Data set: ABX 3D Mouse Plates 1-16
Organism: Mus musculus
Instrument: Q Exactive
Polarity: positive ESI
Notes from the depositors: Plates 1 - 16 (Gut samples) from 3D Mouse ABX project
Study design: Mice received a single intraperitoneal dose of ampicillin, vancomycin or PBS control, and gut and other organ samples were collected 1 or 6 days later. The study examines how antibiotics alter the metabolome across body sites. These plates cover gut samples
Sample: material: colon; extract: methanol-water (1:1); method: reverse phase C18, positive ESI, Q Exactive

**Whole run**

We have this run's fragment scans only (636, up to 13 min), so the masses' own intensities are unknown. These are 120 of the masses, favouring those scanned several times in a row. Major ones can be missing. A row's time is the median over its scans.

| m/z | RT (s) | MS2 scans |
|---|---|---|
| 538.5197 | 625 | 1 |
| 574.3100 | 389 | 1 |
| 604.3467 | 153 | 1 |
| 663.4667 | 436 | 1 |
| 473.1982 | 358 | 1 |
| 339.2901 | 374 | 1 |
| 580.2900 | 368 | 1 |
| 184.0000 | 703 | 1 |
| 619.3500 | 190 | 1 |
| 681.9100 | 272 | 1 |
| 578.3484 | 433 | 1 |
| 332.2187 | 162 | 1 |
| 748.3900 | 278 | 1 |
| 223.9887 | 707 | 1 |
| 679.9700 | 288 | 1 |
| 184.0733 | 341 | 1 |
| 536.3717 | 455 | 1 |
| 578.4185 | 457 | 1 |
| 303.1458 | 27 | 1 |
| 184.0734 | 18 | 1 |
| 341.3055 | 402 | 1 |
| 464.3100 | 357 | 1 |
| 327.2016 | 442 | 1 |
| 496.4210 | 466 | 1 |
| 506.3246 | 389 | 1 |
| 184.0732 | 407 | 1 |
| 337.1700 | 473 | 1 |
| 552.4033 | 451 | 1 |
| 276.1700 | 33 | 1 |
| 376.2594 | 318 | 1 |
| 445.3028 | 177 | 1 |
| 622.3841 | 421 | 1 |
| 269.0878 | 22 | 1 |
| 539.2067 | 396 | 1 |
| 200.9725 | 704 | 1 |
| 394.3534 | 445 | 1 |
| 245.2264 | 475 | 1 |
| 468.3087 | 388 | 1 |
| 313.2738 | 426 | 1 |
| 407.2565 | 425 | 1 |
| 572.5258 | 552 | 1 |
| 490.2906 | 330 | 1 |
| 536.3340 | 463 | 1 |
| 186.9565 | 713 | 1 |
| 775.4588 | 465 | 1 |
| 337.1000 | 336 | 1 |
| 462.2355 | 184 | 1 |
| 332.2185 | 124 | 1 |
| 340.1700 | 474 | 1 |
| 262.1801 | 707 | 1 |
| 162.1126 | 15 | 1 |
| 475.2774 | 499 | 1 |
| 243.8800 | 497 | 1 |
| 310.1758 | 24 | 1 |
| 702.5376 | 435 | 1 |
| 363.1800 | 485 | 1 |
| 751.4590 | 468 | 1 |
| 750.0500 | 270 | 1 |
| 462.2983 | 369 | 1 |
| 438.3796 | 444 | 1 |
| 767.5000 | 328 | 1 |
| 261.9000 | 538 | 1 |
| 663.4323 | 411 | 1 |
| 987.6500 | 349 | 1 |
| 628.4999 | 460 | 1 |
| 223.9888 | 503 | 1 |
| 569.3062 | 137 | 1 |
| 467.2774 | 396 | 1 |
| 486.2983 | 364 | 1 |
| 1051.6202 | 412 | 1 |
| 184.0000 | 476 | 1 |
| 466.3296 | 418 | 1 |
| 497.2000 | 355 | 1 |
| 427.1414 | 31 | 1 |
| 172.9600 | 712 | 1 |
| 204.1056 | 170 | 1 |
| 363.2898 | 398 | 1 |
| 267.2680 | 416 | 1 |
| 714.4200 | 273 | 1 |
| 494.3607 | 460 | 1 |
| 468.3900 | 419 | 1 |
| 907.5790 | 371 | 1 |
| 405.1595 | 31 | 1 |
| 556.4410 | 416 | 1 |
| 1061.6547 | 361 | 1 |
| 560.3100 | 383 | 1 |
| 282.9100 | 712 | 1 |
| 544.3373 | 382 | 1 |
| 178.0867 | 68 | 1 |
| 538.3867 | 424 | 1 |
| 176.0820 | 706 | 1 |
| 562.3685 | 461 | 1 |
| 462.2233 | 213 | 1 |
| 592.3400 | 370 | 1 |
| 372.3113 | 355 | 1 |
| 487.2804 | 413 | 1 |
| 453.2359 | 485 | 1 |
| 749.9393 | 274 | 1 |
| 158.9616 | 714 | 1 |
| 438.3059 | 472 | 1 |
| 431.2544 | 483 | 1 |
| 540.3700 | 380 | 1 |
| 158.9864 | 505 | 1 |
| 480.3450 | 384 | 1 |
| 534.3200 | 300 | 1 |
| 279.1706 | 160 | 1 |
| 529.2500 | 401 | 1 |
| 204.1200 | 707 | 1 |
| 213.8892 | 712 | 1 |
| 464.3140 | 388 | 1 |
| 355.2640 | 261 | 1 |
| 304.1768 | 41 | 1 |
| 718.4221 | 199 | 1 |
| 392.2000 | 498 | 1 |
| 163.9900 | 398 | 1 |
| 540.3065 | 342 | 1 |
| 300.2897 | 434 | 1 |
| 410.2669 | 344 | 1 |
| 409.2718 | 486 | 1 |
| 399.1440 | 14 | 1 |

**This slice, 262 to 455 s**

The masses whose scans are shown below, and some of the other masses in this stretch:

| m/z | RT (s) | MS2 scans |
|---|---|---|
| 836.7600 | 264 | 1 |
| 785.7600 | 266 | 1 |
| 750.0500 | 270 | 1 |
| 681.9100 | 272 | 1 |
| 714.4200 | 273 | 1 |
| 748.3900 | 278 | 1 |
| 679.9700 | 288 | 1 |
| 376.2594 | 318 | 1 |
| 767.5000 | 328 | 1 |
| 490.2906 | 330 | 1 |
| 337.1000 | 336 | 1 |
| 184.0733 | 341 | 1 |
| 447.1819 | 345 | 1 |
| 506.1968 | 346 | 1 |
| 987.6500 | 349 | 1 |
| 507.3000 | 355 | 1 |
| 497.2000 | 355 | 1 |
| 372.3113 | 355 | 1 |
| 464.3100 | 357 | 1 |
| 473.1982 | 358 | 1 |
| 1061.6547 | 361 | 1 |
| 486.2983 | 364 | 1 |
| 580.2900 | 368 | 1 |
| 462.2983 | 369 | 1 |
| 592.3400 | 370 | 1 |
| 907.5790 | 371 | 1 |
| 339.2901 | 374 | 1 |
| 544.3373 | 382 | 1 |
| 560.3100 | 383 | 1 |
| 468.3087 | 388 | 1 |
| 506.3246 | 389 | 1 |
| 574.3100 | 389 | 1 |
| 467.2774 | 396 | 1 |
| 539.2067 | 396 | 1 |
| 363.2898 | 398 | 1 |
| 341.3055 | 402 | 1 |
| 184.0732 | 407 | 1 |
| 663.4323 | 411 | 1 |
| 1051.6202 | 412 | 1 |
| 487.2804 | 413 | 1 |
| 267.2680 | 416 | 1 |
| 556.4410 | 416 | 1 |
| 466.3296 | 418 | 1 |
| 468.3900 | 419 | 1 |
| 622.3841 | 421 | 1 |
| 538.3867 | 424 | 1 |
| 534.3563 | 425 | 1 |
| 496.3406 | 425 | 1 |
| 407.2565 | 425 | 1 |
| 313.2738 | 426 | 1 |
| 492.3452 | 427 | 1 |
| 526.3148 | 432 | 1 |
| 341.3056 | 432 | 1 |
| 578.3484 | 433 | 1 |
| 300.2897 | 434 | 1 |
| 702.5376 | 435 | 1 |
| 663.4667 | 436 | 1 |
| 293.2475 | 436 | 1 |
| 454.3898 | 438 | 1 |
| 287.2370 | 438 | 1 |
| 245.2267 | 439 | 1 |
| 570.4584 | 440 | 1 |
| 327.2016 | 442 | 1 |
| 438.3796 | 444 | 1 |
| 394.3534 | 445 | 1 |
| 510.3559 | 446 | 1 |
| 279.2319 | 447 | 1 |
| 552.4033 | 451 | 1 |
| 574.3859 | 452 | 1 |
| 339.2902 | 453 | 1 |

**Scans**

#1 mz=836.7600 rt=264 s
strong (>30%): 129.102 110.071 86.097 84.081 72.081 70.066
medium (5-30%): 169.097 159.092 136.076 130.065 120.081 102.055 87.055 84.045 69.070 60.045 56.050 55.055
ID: Fragments with one fitting formula: 169.097 C8H13N2O2+, 159.092 C10H11N2+, 136.076 C8H10NO+, 130.065 C9H8N+, 129.102 C6H13N2O+, 120.081 C8H10N+, 110.071 C5H8N3+, 102.055 C4H8NO2+, 87.055 C3H7N2O+, 86.097 C5H12N+, 84.081 C5H10N+, 84.045 C4H6NO+, 72.081 C4H10N+, 70.066 C4H8N+, 69.070 C5H9+, 60.045 C2H6NO+, 56.050 C3H6N+, 55.055 C4H7+.

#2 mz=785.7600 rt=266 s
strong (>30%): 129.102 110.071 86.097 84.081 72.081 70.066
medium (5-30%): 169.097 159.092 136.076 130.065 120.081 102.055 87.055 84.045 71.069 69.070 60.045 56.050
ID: Fragments with one fitting formula: 159.092 C10H11N2+, 136.076 C8H10NO+, 130.065 C9H8N+, 129.102 C6H13N2O+, 120.081 C8H10N+, 110.071 C5H8N3+, 102.055 C4H8NO2+, 87.055 C3H7N2O+, 86.097 C5H12N+, 84.081 C5H10N+, 84.045 C4H6NO+, 72.081 C4H10N+, 70.066 C4H8N+, 69.070 C5H9+, 60.045 C2H6NO+, 56.050 C3H6N+.

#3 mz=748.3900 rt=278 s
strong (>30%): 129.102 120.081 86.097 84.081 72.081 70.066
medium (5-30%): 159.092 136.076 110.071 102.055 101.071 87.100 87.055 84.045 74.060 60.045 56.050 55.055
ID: Fragments with one fitting formula: 159.092 C10H11N2+, 136.076 C8H10NO+, 129.102 C6H13N2O+, 120.081 C8H10N+, 110.071 C5H8N3+, 102.055 C4H8NO2+, 101.071 C4H9N2O+, 87.055 C3H7N2O+, 86.097 C5H12N+, 84.081 C5H10N+, 84.045 C4H6NO+, 74.060 C3H8NO+, 72.081 C4H10N+, 70.066 C4H8N+, 60.045 C2H6NO+, 56.050 C3H6N+, 55.055 C4H7+.

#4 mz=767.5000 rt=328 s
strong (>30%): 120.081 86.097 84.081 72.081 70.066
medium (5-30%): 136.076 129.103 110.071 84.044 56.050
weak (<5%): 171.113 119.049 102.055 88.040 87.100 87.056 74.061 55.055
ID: Fragments with one fitting formula: 136.076 C8H10NO+, 129.103 C6H13N2O+, 120.081 C8H10N+, 110.071 C5H8N3+, 86.097 C5H12N+, 84.081 C5H10N+, 84.044 C4H6NO+, 72.081 C4H10N+, 70.066 C4H8N+, 56.050 C3H6N+.

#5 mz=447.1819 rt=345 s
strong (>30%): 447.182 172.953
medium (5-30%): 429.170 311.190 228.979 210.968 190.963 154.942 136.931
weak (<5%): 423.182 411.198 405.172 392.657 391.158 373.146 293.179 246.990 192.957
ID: Tentative formulas, best first: C22H32NaO6S+, score 0.08.

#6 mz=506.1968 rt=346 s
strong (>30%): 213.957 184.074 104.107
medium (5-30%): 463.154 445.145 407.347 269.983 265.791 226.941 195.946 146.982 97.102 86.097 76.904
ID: Fragments with one fitting formula: 104.107 C5H14NO+, 97.102 C7H13+, 86.097 C5H12N+.

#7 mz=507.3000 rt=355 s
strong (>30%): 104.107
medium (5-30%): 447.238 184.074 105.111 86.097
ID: Fragments with one fitting formula: 104.107 C5H14NO+, 86.097 C5H12N+.

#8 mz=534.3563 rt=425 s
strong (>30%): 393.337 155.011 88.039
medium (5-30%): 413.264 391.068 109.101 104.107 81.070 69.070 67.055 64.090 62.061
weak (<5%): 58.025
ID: Lipid: LPE 22:2 (C27H52NO7P, [M+H]+).
Fragment ions: 62.061: C2H8NO+; 67.055: C5H7+; 69.070: C5H9+; 81.070: C6H9+; 88.039: C3H6NO2+; 109.101: C8H13+; 155.011: C3H8O5P+; 393.337: C25H45O3+

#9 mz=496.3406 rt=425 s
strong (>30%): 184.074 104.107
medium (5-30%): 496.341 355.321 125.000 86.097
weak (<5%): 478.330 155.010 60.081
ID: The ion is C24H51NO7P+. Estimated probability 1.00. Class: Glycerophospholipids.
Fragment ions: 60.081: C3H10N+; 86.097: C5H12N+; 104.107: C5H14NO+; 125.000: C2H6O4P+; 155.010: C3H8O5P+; 184.074: C5H15NO4P+; 355.321: C22H43O3+; 478.330: C24H49NO6P+ (loss of H2O); 496.341: precursor

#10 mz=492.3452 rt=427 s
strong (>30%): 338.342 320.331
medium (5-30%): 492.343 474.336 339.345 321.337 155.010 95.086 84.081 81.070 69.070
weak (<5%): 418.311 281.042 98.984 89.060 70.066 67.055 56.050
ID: Lipid LPE O-20:2 (C25H50NO6P, [M+H]+); chains and positions are not fixed. Estimated probability 0.93.
Fragment ions: 67.055: C5H7+; 69.070: C5H9+; 70.066: C4H8N+; 81.070: C6H9+; 84.081: C5H10N+; 95.086: C7H11+; 98.984: H4O4P+; 155.010: C3H8O5P+; 320.331: C22H42N+; 338.342: C22H44NO+; 474.336: C25H49NO5P+ (loss of H2O); 492.343: precursor

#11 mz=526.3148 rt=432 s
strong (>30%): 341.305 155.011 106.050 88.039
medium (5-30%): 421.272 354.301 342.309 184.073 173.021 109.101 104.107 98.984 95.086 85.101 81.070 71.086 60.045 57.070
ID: [M+H]+ of C24H48NO9P. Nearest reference: LPS 18:0; the fit is partial.
Fragment ions: 95.086: C7H11+; 98.984: H4O4P+; 104.107: C5H14NO+; 106.050: C3H8NO3+; 109.101: C8H13+; 155.011: C3H8O5P+; 173.021: C3H10O6P+; 184.073: C5H15NO4P+; 341.305: C21H41O3+; 354.301: C21H40NO3+; 421.272: C21H42O6P+

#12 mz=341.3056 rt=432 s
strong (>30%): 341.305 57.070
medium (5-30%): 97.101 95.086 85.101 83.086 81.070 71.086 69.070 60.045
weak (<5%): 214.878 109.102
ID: The ion is C21H41O3+. Estimated probability 1.00.
Fragment ions: 57.070: C4H9+; 69.070: C5H9+; 71.086: C5H11+; 81.070: C6H9+; 83.086: C6H11+; 85.101: C6H13+; 95.086: C7H11+; 97.101: C7H13+; 109.102: C8H13+; 341.305: precursor

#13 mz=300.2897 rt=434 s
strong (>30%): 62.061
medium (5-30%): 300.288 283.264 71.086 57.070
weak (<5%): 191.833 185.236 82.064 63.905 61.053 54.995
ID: NAE 16:0, C18H37NO2, [M+H]+; N-acylethanolamine by its class-specific fragments.
Fragment ions: 57.070: C4H9+; 62.061: C2H8NO+; 71.086: C5H11+; 283.264: C18H35O2+ (loss of NH3); 300.288: precursor

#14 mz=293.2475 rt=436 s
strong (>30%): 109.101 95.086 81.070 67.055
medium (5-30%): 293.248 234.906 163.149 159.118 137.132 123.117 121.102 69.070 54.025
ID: The ion is C19H33O2+. Estimated probability 1.00. Class: Fatty Acyls.
Fragment ions: 67.055: C5H7+; 69.070: C5H9+; 81.070: C6H9+; 95.086: C7H11+; 109.101: C8H13+; 121.102: C9H13+; 123.117: C9H15+; 137.132: C10H17+; 159.118: C12H15+; 163.149: C12H19+; 293.248: precursor

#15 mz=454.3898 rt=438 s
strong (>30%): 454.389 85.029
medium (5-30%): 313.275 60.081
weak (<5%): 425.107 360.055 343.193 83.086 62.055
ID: The ion is C27H52NO4+. Estimated probability 0.96. Class: Fatty Acyls.
Fragment ions: 60.081: C3H10N+; 85.029: C4H5O2+; 313.275: C19H37O3+; 454.389: precursor

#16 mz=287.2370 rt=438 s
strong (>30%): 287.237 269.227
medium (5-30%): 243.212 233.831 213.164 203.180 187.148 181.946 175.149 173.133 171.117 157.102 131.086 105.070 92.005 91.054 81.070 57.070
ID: The ion is C20H31O+. Estimated probability 1.00. Class: Fatty Acyls.
Fragment ions: 57.070: C4H9+; 81.070: C6H9+; 91.054: C7H7+; 105.070: C8H9+; 131.086: C10H11+; 157.102: C12H13+; 171.117: C13H15+; 173.133: C13H17+; 175.149: C13H19+; 187.148: C14H19+; 203.180: C15H23+ (loss of C5H8O); 213.164: C16H21+ (loss of C4H10O); 243.212: C18H27+ (loss of C2H4O); 269.227: C20H29+ (loss of H2O); 287.237: precursor

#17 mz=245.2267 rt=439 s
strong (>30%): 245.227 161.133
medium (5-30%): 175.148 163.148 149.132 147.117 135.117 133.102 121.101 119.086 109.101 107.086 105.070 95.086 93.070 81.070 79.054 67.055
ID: The ion is C18H29+. Estimated probability 1.00.
Fragment ions: 67.055: C5H7+; 79.054: C6H7+; 81.070: C6H9+; 93.070: C7H9+; 95.086: C7H11+; 105.070: C8H9+; 107.086: C8H11+; 109.101: C8H13+; 119.086: C9H11+; 121.101: C9H13+; 133.102: C10H13+; 135.117: C10H15+; 147.117: C11H15+ (loss of C7H14); 149.132: C11H17+ (loss of C7H12); 161.133: C12H17+ (loss of C6H12); 163.148: C12H19+ (loss of C6H10); 175.148: C13H19+ (loss of C5H10); 245.227: precursor

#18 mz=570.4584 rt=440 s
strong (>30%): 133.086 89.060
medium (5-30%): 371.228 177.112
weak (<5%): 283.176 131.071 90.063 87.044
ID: C29H64NO9+; most likely C29H60O9 as [M+NH4]+. No structure assigned. Estimated probability 0.96. Class: Organooxygen compounds.
Candidates for C29H60O9 [M+NH4]+, with the chance of each: 26% CCCCCCCCCCCC(C)OCCOCCOCCOCCOCCOCCOCCOCCO; 14% CCCCCCCCCCCCCOCCOCCOCCOCCOCCOCCOCCOCCO; 4% CCCCCCCCCCC(CC)OCCOCCOCCOCCOCCOCCOCCOCCO (in silico); 3% CCCCCCC(CCCCCC)OCCOCCOCCOCCOCCOCCOCCOCCO (in silico); 53% something else
Fragment ions: 87.044: C4H7O2+; 89.060: C4H9O2+; 133.086: C6H13O3+; 177.112: C8H17O4+; 371.228: C16H35O9+

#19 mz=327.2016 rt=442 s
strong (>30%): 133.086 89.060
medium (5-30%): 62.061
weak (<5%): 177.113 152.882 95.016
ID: heptaethylene glycol, OCCOCCOCCOCCOCCOCCOCCO; C14H30O8, [M+H]+. No standard was run. Estimated probability 0.98. Class: Organooxygen compounds.
Candidates for C14H30O8 [M+H]+, with the chance of each: 98% heptaethylene glycol, OCCOCCOCCOCCOCCOCCOCCO; 2% something else
Fragment ions: 89.060: C4H9O2+ from *CCOCCO; 133.086: C6H13O3+ from *CCOCCOCCO

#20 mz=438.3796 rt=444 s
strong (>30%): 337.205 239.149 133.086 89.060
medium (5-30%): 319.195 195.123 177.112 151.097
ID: C23H52NO6+; most likely C23H48O6 as [M+NH4]+. No structure assigned. Estimated probability 0.97. Class: Organooxygen compounds.
Candidates for C23H48O6 [M+NH4]+, with the chance of each: 14% 2-[2-[2-[2-(2-tridecoxyethoxy)ethoxy]ethoxy]ethoxy]ethanol, CCCCCCCCCCCCCOCCOCCOCCOCCOCCO; 9% CCCCCCCCCCCC(C)OCCOCCOCCOCCOCCO (in silico); 3% CCCCCCCC(CCCCC)OCCOCCOCCOCCOCCO; 74% something else
Fragment ions: 151.097: C6H15O4+; 195.123: C8H19O5+; 239.149: C10H23O6+

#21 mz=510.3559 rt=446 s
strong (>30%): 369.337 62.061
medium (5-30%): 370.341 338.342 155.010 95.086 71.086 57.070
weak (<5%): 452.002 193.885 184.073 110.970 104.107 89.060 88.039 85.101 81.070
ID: LPE 20:0, C25H52NO7P, [M+H]+; lysophosphatidylethanolamine by its class-specific fragments.
Fragment ions: 57.070: C4H9+; 62.061: C2H8NO+; 71.086: C5H11+; 95.086: C7H11+; 155.010: C3H8O5P+; 338.342: C22H44NO+; 369.337: C23H45O3+

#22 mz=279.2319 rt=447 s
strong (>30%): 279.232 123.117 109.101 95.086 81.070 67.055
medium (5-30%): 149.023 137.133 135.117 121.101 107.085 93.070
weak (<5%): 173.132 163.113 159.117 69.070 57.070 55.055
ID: The ion is C18H31O2+. Estimated probability 1.00. Class: Fatty Acyls.
Fragment ions: 57.070: C4H9+; 67.055: C5H7+; 81.070: C6H9+; 93.070: C7H9+; 95.086: C7H11+; 107.085: C8H11+; 109.101: C8H13+; 121.101: C9H13+; 123.117: C9H15+; 135.117: C10H15+; 137.133: C10H17+; 279.232: precursor

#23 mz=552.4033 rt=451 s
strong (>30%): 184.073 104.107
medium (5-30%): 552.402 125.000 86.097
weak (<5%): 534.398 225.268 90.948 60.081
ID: [M+H]+ of LPC 20:0, C28H58NO7P (rule-based lipid annotation).
Fragment ions: 86.097: C5H12N+; 104.107: C5H14NO+; 125.000: C2H6O4P+; 184.073: C5H15NO4P+; 552.402: precursor

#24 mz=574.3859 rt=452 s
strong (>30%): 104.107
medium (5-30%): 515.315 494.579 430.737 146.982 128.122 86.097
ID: Elutes with scan 23, and the two masses fit one molecule, C28H58NO7P, as [M+H]+ there and [M+Na]+ here. The ion is then C28H58NNaO7P+.
Fragment ions: 86.097: C5H12N+; 104.107: C5H14NO+; 146.982: C2H5NaO4P+

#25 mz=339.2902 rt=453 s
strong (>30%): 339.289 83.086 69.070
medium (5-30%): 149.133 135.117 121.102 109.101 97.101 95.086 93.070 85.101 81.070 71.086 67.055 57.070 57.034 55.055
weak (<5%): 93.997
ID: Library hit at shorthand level: MG 18:1 | C21H40O4 | [M+H-H2O]+. Belongs to monoacylglycerol.
Fragment ions: 55.055: C4H7+; 57.034: C3H5O+; 57.070: C4H9+; 67.055: C5H7+; 69.070: C5H9+; 71.086: C5H11+; 81.070: C6H9+; 83.086: C6H11+; 85.101: C6H13+; 93.070: C7H9+; 95.086: C7H11+; 97.101: C7H13+; 109.101: C8H13+; 121.102: C9H13+; 135.117: C10H15+; 149.133: C11H17+; 339.289: precursor

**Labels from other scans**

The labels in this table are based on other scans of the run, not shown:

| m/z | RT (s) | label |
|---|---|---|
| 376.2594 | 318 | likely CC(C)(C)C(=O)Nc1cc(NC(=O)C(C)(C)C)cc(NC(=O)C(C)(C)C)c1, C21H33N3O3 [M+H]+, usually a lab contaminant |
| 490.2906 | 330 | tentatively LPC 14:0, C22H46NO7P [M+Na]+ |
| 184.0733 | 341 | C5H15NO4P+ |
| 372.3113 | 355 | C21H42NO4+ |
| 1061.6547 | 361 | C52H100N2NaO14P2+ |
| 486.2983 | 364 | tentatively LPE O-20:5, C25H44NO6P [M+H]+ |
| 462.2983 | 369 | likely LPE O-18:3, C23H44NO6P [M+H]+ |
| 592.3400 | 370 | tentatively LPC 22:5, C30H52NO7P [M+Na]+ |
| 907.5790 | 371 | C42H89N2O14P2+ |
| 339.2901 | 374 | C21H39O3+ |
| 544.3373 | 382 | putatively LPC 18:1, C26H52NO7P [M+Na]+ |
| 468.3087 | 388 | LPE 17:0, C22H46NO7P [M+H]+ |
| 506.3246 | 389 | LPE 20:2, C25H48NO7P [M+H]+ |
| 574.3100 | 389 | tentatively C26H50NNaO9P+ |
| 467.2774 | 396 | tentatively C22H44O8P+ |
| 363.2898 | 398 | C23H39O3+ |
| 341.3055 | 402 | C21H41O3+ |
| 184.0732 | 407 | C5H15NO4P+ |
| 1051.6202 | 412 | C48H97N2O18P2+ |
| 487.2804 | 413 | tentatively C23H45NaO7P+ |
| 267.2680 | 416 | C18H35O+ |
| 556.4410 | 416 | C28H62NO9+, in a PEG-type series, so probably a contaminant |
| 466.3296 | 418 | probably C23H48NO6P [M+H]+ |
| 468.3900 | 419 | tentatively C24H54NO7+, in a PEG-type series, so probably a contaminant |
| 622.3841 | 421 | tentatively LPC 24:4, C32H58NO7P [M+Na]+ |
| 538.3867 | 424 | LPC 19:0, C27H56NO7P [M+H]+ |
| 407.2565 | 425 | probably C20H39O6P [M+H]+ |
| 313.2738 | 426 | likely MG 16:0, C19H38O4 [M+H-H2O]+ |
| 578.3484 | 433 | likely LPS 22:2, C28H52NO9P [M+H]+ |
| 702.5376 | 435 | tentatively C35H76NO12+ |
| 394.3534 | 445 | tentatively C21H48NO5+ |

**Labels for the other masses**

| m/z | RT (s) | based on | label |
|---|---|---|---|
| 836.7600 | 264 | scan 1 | unassigned |
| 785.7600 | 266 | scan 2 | unassigned |
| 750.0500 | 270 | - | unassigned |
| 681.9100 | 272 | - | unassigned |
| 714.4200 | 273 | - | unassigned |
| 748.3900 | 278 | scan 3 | unassigned |
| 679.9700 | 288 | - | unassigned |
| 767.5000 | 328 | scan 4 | unassigned |
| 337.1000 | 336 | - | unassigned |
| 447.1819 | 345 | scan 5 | unassigned |
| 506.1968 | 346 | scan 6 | unassigned |
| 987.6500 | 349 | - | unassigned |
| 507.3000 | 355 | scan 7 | unassigned |
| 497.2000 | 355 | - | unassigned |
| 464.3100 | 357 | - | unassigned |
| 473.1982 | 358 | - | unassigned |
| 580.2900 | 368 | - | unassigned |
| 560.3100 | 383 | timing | probably [M+K]+ of the molecule that gives 544.3373 (putatively LPC 18:1) |
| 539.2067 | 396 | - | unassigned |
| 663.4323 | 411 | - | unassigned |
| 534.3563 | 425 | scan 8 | LPE 22:2, C27H52NO7P [M+H]+ |
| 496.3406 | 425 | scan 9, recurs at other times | C24H51NO7P+ (perhaps background, or a peak's tail) |
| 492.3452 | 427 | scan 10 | LPE O-20:2, C25H50NO6P [M+H]+ |
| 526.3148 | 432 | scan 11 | tentatively LPS 18:0 or an isomer, C24H48NO9P [M+H]+ |
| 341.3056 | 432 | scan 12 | C21H41O3+ |
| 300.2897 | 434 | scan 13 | NAE 16:0, C18H37NO2 [M+H]+ |
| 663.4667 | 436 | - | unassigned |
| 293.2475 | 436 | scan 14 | C19H33O2+ |
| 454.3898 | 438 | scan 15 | C27H52NO4+ |
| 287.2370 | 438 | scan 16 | C20H31O+ |
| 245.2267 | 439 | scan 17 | C18H29+ |
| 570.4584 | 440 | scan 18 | probably C29H60O9 [M+NH4]+ |
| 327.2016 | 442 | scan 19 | heptaethylene glycol, C14H30O8 [M+H]+, usually a lab contaminant |
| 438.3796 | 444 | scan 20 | probably C23H48O6 [M+NH4]+ |
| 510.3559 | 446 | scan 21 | LPE 20:0, C25H52NO7P [M+H]+ |
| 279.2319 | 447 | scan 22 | C18H31O2+ |
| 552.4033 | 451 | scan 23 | LPC 20:0, C28H58NO7P [M+H]+ |
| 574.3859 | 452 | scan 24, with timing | probably [M+Na]+ of the molecule that gives 552.4033 (LPC 20:0) |
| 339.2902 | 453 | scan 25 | putatively MG 18:1, C21H40O4 [M+H-H2O]+ |

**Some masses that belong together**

- At 382 s, 2 masses probably come from one molecule, putatively LPC 18:1 (C26H52NO7P): 544.3373 [M+Na]+ and 560.3100 [M+K]+.
- At 451 s, 2 masses probably come from one molecule, LPC 20:0 (C28H58NO7P): 552.4033 [M+H]+ and 574.3859 [M+Na]+.